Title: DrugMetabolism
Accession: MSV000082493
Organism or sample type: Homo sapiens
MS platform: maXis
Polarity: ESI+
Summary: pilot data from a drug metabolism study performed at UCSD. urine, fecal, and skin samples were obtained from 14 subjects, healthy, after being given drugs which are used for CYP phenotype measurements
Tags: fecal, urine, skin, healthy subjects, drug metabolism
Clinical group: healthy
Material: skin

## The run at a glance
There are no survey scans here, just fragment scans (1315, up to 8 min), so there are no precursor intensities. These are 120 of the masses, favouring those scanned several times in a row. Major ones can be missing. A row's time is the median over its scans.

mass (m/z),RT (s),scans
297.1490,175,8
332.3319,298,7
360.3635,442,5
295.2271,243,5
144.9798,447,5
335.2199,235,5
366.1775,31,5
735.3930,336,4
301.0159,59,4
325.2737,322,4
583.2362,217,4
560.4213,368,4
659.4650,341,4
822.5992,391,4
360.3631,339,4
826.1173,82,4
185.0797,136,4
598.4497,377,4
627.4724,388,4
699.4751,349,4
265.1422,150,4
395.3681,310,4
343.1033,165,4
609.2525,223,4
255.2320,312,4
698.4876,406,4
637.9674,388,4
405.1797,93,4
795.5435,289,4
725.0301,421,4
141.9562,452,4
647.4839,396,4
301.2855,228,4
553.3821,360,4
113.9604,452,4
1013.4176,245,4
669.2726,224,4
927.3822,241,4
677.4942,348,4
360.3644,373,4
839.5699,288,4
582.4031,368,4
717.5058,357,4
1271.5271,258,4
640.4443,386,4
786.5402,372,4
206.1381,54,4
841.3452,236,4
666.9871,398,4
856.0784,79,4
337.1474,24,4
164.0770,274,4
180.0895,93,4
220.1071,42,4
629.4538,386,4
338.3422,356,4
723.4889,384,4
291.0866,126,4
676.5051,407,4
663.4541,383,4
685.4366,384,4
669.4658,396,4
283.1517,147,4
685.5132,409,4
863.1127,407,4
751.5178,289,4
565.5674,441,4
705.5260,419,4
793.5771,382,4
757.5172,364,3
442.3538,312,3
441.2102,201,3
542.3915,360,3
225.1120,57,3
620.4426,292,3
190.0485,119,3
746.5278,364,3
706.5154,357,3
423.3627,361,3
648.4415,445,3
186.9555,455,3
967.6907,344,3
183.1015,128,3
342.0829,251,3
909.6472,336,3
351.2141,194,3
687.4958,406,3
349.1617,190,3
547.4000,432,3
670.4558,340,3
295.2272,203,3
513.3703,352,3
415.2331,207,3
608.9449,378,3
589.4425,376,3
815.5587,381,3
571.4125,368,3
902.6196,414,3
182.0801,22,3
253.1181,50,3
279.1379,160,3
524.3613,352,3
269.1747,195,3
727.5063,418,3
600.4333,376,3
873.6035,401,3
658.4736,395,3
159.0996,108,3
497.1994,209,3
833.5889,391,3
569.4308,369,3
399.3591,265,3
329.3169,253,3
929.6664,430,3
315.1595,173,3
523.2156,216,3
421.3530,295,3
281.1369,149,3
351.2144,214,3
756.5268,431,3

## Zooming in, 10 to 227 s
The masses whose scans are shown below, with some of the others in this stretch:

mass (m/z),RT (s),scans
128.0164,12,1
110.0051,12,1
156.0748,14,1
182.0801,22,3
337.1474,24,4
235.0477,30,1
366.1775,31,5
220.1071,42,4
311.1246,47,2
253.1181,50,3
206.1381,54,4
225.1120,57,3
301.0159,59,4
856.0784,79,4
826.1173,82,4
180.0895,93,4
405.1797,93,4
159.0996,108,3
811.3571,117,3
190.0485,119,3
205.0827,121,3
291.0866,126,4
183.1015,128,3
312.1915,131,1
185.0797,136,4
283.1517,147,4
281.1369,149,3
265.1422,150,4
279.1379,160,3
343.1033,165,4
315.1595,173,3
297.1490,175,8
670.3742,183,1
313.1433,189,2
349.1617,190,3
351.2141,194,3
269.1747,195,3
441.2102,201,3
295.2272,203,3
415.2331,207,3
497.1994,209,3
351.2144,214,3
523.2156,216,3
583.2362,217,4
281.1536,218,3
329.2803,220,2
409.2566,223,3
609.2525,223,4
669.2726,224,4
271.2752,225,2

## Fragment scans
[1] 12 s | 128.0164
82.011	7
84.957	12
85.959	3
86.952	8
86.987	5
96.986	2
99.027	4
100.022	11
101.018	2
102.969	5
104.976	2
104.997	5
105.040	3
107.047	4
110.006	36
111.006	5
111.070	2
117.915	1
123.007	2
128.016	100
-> C5H6NOS+; most likely C5H5NOS as [M+H]+. No structure assigned.

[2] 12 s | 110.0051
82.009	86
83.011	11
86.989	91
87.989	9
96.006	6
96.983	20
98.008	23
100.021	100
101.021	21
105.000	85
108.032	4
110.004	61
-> Appears at about the same time as scan 1, and the two masses fit one molecule, C5H5NOS, as [M+H]+ there and [M+H-H2O]+ here. That would make the ion C5H4NS+.

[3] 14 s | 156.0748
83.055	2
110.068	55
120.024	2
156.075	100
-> Tentative composition C6H10N3O2+. A better scan would help confirm this.

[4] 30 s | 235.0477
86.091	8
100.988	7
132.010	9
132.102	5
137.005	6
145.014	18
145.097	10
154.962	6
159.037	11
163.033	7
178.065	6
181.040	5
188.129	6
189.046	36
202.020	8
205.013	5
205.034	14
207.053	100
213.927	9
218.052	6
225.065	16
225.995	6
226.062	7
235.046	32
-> Likely metal adduct ion. A better scan would help confirm this. Estimated probability 0.84.

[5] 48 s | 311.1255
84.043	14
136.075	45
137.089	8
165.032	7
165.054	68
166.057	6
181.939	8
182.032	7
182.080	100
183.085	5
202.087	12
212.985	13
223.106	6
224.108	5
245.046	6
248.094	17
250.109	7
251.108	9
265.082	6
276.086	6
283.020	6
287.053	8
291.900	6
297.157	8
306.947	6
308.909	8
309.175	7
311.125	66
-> [M+H]+ of C14H18N2O6; probably Glutamyltyrosine, NC(CCC(=O)NC(Cc1ccc(O)cc1)C(=O)O)C(=O)O or a near isomer. Estimated probability 0.74.
Ranked candidates for C14H18N2O6 [M+H]+: Glutamyltyrosine, NC(CCC(=O)NC(Cc1ccc(O)cc1)C(=O)O)C(=O)O: 0.45; alpha-Glutamyl-Tyrosine, NC(CCC(=O)O)C(=O)NC(Cc1ccc(O)cc1)C(=O)O: 0.10; NC(CCC(=O)NC(Cc1cccc(O)c1)C(=O)O)C(=O)O (in silico): 0.03; none of these: 0.42
Annotated peaks: 311.125 precursor; 276.086 C14H14NO5+ loss of H2O + NH3; 265.082 C12H13N2O5+ loss of C2H6O; 223.106 C11H15N2O3+ loss of C3H4O3; 202.087 C12H12NO2+; 182.080 C9H12NO3+; 165.054 C9H9O3+; 136.075 C8H10NO+; 84.043 C4H6NO+

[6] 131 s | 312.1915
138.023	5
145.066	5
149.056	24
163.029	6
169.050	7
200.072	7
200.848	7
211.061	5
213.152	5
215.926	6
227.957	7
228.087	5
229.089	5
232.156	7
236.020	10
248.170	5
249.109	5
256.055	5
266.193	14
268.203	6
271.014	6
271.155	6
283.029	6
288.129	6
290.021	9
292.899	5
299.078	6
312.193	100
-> Mass differences fit CO2 to 268.203.

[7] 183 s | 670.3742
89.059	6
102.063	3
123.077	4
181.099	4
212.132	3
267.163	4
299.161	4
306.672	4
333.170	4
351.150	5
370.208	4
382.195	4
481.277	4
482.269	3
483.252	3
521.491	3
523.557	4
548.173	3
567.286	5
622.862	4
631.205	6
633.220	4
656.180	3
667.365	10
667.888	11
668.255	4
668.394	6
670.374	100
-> Fragments with one fitting formula: 89.059 C4H9O2+. Possible markers: 89.059 (polyethylene glycol unit).

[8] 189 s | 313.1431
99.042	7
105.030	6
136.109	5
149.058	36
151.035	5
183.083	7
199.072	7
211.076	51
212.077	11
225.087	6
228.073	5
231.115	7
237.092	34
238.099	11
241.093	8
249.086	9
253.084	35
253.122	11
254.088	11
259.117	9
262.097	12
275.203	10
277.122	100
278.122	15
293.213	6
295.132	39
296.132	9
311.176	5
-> Composition C19H21O4+; not identified further. Estimated probability 1.00.
Annotated peaks: 295.132 C19H19O3+ loss of H2O; 277.122 C19H17O2+ loss of 2 H2O; 253.122 C17H17O2+ loss of C2H4O2; 253.084 C16H13O3+ loss of C3H8O; 237.092 C16H13O2+ loss of C3H8O2; 231.115 C18H15+; 211.076 C14H11O2+; 149.058 C9H9O2+

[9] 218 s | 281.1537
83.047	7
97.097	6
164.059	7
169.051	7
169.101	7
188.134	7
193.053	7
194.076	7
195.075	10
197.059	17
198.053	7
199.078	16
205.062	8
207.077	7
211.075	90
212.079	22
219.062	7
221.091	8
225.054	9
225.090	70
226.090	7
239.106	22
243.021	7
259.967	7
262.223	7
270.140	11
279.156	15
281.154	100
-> C19H21O2+; most likely C19H20O2 as [M+H]+. No structure assigned. Estimated probability 0.72.
Ranked candidates for C19H20O2 [M+H]+: 4-O-Methylhonokiol, C=CCc1ccc(O)c(-c2ccc(OC)c(CC=C)c2)c1: 0.34; 2-(4-hydroxy-3-propylphenyl)-4-prop-2-enylbenzaldehyde, C=CCc1ccc(C=O)c(-c2ccc(O)c(CCC)c2)c1: 0.07; [1,1'-Biphenyl]-4-ol, 2'-methoxy-3,5'-di-2-propenyl-, C=CCc1ccc(OC)c(-c2ccc(O)c(CC=C)c2)c1: 0.04; 2-(2-methoxy-5-prop-2-enylphenyl)-4-prop-2-enylphenol, C=CCc1ccc(O)c(-c2cc(CC=C)ccc2OC)c1: 0.04; 4-(4-methoxy-3-prop-2-enylphenyl)-2-prop-2-enylphenol, C=CCc1cc(-c2ccc(OC)c(CC=C)c2)ccc1O: 0.04; none of these: 0.47
Annotated peaks: 281.154 precursor; 239.106 C16H15O2+ loss of C3H6; 225.090 C15H13O2+ loss of C4H8; 211.075 C14H11O2+ loss of C5H10; 197.059 C13H9O2+ loss of C6H12; 169.101 C13H13+; 83.047 C5H7O+

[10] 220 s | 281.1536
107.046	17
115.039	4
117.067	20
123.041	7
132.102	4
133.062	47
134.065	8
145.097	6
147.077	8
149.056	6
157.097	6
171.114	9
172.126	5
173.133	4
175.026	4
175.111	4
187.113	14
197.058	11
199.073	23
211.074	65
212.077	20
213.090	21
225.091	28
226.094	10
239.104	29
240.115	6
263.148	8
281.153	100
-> C19H21O2+; most likely C19H20O2 as [M+H]+. No structure assigned. Estimated probability 0.77.
Ranked candidates for C19H20O2 [M+H]+: Oc1ccc2cc1Oc1ccc(cc1)CCCC=CCC2: 0.46; none of these: 0.54
Annotated peaks: 281.153 precursor; 239.104 C16H15O2+ loss of C3H6; 225.091 C15H13O2+ loss of C4H8; 213.090 C14H13O2+ loss of C5H8; 211.074 C14H11O2+ loss of C5H10; 199.073 C13H11O2+ loss of C6H10; 197.058 C13H9O2+ loss of C6H12; 187.113 C13H15O+ loss of C6H6O; 175.111 C12H15O+; 173.133 C13H17+; 133.062 C9H9O+

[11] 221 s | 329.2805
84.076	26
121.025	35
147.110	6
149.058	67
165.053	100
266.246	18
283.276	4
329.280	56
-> Composition C18H37N2O3+; not identified further. Much of the strong signal is not assigned to this ion.

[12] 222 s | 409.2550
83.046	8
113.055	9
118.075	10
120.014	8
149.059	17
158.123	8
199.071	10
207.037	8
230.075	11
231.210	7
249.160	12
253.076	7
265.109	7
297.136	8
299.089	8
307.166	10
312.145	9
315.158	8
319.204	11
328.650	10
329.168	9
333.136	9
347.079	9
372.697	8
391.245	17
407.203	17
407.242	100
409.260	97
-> Mass differences fit H2O to 391.245.

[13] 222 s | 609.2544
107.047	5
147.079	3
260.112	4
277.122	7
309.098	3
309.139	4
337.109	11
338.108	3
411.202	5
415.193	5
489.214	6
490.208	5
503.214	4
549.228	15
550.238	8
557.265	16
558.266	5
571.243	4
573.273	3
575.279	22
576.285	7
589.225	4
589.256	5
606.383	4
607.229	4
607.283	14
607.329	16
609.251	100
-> Tentative composition C28H42NaO13+. A better scan would help confirm this.

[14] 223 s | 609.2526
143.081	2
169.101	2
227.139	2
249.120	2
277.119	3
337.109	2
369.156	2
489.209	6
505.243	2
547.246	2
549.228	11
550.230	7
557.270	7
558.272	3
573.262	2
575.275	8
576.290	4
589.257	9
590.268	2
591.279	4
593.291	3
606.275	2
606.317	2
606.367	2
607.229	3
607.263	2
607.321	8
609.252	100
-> Tentative composition C28H42NaO13+. A better scan would help confirm this.

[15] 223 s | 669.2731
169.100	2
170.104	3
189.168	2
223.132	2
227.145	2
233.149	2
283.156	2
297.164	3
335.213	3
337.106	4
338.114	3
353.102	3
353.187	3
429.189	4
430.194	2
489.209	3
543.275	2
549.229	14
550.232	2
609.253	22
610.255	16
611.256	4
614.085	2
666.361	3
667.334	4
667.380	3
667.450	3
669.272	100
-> Mass differences fit C2H4O2 to 609.253, C6H12O6 to 489.209.

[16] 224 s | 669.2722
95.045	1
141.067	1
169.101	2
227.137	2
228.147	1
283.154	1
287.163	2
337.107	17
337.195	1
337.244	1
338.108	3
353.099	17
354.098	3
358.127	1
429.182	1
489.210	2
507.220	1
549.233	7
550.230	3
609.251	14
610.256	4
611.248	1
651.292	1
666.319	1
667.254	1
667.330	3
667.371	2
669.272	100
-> Tentative composition C30H46NaO15+. Estimated probability 0.69.
Annotated peaks: 669.272 precursor; 489.210 C24H34NaO9+; 429.182 C22H30NaO7+; 283.154 C15H23O5+; 227.137 C14H20NaO+; 169.101 C13H13+; 95.045 C4H8NaO+

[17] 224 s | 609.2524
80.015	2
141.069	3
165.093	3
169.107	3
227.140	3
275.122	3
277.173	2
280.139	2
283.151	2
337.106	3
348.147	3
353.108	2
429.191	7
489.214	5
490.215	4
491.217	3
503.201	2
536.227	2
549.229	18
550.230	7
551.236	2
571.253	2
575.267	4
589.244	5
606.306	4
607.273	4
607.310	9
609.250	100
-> Tentative composition C28H42NaO13+. A better scan would help confirm this.

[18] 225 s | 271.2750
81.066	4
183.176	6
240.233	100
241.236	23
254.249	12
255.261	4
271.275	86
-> Tentatively putrescine-C12:0, CCCCCCCCCCCC(=O)NCCCCN or a related isomer (C16H34N2O, [M+H]+). A better scan would help confirm this. Estimated probability 0.54.
Annotated peaks: 271.275 precursor; 254.249 C16H32NO+ loss of NH3; 240.233 C15H30NO+ loss of CH5N

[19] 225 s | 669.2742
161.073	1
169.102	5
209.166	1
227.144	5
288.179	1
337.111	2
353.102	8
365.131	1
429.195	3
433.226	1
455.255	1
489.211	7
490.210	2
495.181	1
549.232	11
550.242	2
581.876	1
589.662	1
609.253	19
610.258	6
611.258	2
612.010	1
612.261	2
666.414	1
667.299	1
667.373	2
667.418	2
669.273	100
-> Mass differences fit C2H4O2 to 609.253, C6H12O6 to 489.211.

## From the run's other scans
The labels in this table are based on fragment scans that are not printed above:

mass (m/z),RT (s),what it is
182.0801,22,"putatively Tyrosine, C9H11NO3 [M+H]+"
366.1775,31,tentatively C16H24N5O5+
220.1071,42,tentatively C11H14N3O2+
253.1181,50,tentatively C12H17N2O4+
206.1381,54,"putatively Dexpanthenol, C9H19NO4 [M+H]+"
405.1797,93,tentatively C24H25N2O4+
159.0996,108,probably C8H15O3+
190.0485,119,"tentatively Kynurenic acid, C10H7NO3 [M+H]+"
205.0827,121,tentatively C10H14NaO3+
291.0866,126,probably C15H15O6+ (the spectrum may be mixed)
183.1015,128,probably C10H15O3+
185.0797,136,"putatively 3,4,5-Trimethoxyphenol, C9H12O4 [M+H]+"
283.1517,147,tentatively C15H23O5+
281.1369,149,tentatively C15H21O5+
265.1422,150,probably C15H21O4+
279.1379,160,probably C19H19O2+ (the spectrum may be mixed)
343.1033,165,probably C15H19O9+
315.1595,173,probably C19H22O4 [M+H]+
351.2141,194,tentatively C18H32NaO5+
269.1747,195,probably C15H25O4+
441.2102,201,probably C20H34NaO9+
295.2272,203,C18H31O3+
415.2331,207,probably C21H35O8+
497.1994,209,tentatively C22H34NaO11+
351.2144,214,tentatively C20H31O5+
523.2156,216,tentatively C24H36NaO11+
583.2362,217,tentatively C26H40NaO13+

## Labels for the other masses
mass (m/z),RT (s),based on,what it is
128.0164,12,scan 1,probably C5H5NOS [M+H]+
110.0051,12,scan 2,tentatively C5H4NS+ (the spectrum may be mixed)
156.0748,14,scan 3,tentatively C6H10N3O2+
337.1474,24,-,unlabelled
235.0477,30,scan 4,probably a metal adduct ion
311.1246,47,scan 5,"likely Glutamyltyrosine or an isomer, C14H18N2O6 [M+H]+"
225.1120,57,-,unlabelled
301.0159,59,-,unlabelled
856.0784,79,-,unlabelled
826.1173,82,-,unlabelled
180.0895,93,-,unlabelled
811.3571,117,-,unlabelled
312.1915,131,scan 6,unlabelled
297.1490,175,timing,probably [M+H-H2O]+ of the molecule that gives 315.1595 (C19H22O4)
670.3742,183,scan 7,unlabelled
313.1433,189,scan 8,C19H21O4+
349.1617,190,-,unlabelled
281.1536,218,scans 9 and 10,probably C19H20O2 [M+H]+
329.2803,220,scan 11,probably C18H37N2O3+ (the spectrum may be mixed)
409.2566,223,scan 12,unlabelled
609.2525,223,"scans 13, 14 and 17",tentatively C28H42NaO13+
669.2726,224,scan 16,tentatively C30H46NaO15+
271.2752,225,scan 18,"tentatively putrescine-C12:0 or an isomer, C16H34N2O [M+H]+"

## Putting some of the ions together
- At 173 s, 2 masses probably come from one molecule, C19H22O4: 315.1595 [M+H]+ and 297.1490 [M+H-H2O]+.